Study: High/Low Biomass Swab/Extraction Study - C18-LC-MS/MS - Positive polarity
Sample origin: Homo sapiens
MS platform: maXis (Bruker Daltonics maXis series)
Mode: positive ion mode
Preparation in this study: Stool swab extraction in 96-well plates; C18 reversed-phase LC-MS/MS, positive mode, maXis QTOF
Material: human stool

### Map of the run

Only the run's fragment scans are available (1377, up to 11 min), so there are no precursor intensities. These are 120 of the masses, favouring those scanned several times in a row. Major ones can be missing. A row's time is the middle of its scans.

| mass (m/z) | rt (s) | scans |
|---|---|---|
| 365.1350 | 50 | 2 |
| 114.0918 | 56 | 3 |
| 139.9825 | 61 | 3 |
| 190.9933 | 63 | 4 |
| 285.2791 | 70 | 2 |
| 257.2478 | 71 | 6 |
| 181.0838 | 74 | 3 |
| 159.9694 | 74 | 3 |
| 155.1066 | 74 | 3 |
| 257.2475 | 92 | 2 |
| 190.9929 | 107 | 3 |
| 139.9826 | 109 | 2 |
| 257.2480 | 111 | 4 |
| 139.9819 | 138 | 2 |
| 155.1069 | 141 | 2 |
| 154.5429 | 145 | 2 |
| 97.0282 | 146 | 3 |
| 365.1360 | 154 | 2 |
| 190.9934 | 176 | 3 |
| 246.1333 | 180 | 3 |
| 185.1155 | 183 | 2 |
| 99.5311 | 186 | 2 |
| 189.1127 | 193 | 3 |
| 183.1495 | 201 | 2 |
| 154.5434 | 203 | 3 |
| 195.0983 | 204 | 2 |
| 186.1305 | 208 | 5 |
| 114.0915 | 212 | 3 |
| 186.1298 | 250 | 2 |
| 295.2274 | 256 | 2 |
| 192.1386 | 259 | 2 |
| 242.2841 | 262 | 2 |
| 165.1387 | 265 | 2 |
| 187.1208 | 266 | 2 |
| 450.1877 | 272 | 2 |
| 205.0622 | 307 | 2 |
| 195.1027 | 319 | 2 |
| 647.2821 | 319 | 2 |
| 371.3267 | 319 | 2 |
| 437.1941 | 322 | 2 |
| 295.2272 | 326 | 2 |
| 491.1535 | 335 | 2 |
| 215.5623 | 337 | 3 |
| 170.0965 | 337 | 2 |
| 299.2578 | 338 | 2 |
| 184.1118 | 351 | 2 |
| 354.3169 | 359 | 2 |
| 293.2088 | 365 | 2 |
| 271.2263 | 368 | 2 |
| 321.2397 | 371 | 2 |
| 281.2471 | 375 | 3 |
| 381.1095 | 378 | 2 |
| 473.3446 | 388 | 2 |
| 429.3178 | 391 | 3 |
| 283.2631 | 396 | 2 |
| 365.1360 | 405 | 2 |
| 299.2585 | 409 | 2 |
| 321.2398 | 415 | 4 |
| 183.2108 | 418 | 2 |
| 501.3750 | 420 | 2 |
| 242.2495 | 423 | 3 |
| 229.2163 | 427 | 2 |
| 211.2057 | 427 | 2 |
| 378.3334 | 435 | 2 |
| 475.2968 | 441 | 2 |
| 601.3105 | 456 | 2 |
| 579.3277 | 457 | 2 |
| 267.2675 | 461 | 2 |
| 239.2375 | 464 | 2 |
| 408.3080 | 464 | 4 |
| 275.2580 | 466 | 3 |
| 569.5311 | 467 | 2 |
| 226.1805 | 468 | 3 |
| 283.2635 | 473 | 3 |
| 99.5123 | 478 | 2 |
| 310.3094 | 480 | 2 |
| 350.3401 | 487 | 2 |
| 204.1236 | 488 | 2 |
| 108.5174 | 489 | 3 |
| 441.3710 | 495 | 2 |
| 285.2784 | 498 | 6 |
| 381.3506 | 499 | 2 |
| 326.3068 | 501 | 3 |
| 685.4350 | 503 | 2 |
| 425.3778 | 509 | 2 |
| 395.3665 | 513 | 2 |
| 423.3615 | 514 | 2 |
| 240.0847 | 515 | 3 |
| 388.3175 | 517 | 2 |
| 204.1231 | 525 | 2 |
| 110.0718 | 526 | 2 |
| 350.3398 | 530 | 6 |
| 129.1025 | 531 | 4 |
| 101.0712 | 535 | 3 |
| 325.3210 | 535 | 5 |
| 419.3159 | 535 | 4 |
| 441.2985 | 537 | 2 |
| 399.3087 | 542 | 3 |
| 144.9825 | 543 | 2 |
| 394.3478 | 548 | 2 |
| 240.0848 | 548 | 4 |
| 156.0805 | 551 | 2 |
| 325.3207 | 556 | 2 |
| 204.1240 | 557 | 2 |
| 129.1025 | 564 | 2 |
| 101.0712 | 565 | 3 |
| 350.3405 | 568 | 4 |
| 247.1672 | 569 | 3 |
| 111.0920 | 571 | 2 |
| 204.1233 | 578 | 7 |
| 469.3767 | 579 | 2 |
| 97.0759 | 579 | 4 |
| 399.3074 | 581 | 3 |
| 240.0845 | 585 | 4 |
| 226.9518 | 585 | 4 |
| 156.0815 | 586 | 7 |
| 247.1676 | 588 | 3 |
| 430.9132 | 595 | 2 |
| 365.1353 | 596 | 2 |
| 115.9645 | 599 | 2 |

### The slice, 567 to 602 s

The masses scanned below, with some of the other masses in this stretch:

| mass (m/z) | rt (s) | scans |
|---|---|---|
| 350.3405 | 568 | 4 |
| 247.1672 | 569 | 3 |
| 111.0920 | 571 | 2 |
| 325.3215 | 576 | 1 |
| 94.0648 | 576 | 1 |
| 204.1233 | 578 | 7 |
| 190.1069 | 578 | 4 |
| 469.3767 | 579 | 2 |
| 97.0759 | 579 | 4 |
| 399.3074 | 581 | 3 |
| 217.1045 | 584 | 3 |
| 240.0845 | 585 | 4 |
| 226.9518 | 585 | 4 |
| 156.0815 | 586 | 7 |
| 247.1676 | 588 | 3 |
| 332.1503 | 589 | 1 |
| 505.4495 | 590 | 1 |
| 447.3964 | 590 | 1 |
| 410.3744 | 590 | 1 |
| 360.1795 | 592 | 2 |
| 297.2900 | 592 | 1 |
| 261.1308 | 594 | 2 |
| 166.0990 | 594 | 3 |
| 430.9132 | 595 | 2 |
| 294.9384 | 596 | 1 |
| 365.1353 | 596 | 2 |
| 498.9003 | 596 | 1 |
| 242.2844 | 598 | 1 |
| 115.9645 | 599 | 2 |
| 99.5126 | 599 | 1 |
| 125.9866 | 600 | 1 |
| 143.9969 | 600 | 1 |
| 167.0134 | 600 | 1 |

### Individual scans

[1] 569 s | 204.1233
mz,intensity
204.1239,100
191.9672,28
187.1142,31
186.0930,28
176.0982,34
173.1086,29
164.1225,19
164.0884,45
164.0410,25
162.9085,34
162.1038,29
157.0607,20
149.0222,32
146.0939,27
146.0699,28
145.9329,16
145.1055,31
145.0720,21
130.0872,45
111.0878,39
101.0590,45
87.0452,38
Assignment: Best ion formula, uncertain: C9H18NO4+. A better scan would help confirm this.

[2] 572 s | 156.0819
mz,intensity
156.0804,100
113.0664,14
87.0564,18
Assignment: Best ion formula, uncertain: C11H10N+. A better scan would help confirm this.

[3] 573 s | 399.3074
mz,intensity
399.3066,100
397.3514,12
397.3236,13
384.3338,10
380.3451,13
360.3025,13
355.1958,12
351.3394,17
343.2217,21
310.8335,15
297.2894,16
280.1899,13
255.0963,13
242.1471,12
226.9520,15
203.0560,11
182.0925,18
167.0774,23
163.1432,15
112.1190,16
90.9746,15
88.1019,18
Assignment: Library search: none. Formula: undetermined. Low-mass fragments fit 163.1432 C7H19N2O2+.

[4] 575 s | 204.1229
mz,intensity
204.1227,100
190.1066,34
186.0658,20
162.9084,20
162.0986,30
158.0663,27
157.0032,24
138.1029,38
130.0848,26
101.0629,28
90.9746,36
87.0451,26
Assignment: Best ion formula, uncertain: C9H18NO4+. A better scan would help confirm this.

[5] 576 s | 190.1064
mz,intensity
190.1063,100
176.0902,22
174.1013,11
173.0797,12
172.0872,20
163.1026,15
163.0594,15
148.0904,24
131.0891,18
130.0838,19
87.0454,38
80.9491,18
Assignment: Best ion formula, uncertain: C8H16NO4+. A better scan would help confirm this.

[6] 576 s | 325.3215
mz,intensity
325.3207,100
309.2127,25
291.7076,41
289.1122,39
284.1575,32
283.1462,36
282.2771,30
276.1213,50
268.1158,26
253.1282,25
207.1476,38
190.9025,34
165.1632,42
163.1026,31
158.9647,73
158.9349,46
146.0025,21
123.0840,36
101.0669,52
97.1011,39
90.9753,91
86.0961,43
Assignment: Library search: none. Formula: undetermined. Low-mass fragments fit 97.1011 C7H13+, 86.0961 C5H12N+.

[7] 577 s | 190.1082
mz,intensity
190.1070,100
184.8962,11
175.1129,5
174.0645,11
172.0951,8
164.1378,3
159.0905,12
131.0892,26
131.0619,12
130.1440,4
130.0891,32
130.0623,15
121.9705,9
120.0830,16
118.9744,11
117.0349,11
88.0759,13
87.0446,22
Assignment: Ion formula C8H16NO4+; adduct and structure open. A better scan would help confirm this.

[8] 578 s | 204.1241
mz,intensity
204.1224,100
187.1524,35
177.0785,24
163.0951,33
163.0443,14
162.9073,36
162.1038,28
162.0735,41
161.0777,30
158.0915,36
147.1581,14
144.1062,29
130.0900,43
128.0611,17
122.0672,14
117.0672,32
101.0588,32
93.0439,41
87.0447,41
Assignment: Best ion formula, uncertain: C9H18NO4+. A better scan would help confirm this.

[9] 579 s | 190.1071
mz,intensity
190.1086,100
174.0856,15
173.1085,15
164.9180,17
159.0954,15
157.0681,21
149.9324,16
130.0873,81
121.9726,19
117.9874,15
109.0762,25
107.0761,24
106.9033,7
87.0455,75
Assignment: Best ion formula, uncertain: C8H16NO4+. A better scan would help confirm this.

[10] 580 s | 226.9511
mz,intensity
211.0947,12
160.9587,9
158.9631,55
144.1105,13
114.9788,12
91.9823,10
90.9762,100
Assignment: Reads as salt cluster ion. Confidence 0.80.

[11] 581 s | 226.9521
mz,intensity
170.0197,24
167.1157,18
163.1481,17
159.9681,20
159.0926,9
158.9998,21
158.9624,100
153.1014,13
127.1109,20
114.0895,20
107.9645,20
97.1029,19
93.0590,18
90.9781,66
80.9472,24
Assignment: Reads as salt cluster ion. A better scan would help confirm this. Confidence 0.78.

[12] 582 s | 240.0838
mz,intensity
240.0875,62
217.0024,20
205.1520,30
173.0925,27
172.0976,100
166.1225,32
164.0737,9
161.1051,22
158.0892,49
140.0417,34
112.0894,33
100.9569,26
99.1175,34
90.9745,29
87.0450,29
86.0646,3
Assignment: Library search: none. Formula: undetermined. Low-mass fragments fit 87.0450 C4H7O2+.

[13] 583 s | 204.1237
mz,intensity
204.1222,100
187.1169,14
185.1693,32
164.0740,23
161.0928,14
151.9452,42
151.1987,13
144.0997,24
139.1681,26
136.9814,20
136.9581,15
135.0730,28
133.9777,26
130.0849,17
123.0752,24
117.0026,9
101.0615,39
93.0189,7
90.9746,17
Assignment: Best ion formula, uncertain: C9H18NO4+. A better scan would help confirm this. Some main peaks are unassigned, so the spectrum may be mixed.

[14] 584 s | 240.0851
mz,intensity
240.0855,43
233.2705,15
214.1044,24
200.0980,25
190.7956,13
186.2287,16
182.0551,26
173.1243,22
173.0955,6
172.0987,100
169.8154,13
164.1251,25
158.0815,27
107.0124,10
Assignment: Best ion formula, uncertain: C9H15NNaO5+. Another ion of the same compound would help confirm this. Some main peaks are unassigned, so the spectrum may be mixed.

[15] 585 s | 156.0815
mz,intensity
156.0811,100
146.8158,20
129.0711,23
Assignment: Best ion formula, uncertain: C11H10N+. A better scan would help confirm this. Confidence 0.70.
Annotated peaks: 156.0811 = precursor; 129.0711 = C10H9+ loss of HCN

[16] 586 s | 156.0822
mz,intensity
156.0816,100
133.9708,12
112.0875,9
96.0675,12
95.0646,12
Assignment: Best ion formula, uncertain: C11H10N+. A better scan would help confirm this.

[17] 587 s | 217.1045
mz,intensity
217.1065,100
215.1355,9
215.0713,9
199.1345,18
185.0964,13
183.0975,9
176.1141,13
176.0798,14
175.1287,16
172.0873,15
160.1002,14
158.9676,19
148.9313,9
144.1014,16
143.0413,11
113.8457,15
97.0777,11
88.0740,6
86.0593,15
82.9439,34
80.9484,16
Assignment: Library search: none. Formula: undetermined. Low-mass fragments fit 86.0593 C4H8NO+.

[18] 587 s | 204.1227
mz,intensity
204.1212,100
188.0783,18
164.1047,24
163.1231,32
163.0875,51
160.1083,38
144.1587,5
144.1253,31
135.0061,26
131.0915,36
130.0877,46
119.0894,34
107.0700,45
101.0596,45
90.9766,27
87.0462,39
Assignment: Best ion formula, uncertain: C9H18NO4+. A better scan would help confirm this.

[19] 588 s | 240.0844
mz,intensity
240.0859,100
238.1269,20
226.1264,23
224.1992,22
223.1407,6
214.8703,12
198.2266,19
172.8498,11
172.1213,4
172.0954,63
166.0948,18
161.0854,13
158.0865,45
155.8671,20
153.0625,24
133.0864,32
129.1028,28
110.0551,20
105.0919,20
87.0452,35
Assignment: Best ion formula, uncertain: C9H15NNaO5+. Another ion of the same compound would help confirm this.

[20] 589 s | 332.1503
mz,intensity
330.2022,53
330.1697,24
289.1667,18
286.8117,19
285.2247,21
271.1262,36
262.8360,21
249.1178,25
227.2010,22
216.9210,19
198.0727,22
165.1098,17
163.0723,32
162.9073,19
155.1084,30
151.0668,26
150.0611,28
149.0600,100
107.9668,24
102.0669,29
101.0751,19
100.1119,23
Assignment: Best ion formula, uncertain: C18H22NO5+. Some main peaks are unassigned, so the spectrum may be mixed.

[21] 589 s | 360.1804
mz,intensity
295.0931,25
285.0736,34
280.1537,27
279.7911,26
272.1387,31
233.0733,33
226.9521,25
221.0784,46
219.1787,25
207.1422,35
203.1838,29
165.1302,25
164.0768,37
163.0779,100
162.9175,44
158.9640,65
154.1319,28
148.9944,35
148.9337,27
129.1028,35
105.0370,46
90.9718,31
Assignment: Best ion formula, uncertain: C20H26NO5+. A better scan would help confirm this. Some main peaks are unassigned, so the spectrum may be mixed.

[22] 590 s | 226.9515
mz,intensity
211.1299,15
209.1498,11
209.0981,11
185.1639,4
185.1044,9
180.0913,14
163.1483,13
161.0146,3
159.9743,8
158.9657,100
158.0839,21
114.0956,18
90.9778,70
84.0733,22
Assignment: Reads as salt cluster ion. A better scan would help confirm this. Confidence 0.95.

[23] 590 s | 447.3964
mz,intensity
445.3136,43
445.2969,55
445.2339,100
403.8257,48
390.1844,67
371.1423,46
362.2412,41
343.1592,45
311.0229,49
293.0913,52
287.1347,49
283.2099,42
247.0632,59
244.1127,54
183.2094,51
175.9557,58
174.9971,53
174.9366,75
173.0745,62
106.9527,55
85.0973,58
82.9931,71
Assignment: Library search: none. Formula: undetermined.

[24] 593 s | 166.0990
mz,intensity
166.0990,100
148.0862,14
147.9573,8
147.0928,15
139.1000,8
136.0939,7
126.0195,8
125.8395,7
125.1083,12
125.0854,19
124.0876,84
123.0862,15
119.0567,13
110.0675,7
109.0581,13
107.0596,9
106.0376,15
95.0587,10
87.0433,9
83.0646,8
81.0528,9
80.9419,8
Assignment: Best ion formula, uncertain: C8H12N3O+. A better scan would help confirm this.

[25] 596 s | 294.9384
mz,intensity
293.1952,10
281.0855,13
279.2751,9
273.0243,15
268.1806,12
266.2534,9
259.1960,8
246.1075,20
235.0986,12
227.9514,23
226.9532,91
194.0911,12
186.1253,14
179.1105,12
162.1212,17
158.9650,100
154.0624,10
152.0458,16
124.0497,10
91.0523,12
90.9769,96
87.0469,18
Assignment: Reads as salt cluster ion. Confidence 0.80.

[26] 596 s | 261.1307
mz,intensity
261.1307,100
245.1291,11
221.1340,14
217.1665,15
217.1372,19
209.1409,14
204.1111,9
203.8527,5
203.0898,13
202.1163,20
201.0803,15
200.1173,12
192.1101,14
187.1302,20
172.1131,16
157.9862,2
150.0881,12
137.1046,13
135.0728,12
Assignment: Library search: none. Formula: undetermined. Losses from the precursor: C2H2O3 to 187.1302.

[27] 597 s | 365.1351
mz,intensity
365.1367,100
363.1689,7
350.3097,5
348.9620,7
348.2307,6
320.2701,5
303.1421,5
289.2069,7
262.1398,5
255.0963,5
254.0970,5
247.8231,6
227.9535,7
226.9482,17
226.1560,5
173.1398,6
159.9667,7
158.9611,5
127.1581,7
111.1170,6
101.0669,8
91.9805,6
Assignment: Best ion formula, uncertain: C20H22NaO5+. Another ion of the same compound would help confirm this.

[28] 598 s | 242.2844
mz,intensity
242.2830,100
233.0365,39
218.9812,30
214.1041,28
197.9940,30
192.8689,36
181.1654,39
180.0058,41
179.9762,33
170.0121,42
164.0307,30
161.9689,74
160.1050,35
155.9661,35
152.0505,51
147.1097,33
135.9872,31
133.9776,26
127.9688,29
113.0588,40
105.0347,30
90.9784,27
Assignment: Best ion formula, uncertain: C16H36N+. Some main peaks are unassigned, so the spectrum may be mixed.

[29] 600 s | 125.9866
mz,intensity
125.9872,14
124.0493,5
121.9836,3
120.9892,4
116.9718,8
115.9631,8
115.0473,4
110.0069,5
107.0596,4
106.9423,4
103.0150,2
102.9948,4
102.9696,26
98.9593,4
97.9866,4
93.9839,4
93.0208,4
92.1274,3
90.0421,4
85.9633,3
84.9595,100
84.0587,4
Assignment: Reads as calcium adduct ion (CaC3H4NO2+). Confidence 0.74.

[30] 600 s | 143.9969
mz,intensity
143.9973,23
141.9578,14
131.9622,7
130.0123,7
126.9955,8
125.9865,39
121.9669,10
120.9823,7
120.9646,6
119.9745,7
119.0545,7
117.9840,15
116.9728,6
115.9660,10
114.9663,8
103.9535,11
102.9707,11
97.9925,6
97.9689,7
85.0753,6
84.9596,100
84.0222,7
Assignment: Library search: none. Tentative formulas, best first: C3H8Cl2NO+ 0.11. Losses from the precursor: H2O to 125.9865, C2H4 to 115.9660.

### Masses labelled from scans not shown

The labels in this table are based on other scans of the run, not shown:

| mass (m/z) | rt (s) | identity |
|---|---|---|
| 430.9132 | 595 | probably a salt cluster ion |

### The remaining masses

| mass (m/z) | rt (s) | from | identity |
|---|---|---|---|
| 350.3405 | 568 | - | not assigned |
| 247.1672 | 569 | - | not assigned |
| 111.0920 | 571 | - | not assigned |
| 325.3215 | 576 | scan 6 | not assigned |
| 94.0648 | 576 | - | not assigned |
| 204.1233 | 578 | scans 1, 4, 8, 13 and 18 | tentatively C9H18NO4+ |
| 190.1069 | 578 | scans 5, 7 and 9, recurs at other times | tentatively C8H16NO4+ (perhaps background, or a peak's tail) |
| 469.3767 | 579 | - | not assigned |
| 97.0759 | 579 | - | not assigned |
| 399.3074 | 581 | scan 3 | not assigned |
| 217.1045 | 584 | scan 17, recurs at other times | not assigned (perhaps background, or a peak's tail) |
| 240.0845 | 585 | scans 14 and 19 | tentatively C9H15NNaO5+ (the spectrum may be mixed) |
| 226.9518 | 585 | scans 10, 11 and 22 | probably a salt cluster ion |
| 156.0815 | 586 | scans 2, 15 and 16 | tentatively C11H10N+ |
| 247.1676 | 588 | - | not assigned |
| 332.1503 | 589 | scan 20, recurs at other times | tentatively C18H22NO5+ (the spectrum may be mixed) (perhaps background, or a peak's tail) |
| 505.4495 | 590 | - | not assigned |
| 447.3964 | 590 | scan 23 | not assigned |
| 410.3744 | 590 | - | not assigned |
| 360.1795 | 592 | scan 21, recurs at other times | tentatively C20H26NO5+ (the spectrum may be mixed) (perhaps background, or a peak's tail) |
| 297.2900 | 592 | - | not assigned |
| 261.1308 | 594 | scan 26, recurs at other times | not assigned (perhaps background, or a peak's tail) |
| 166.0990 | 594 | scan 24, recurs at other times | tentatively C8H12N3O+ (perhaps background, or a peak's tail) |
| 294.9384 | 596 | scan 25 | probably a salt cluster ion |
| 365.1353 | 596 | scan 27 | tentatively C20H22NaO5+ |
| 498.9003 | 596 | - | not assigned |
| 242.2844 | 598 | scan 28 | tentatively C16H36N+ (the spectrum may be mixed) |
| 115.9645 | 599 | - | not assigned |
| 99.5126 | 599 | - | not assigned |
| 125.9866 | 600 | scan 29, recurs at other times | probably a calcium adduct ion (perhaps background, or a peak's tail) |
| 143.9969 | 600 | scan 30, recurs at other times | not assigned (perhaps background, or a peak's tail) |
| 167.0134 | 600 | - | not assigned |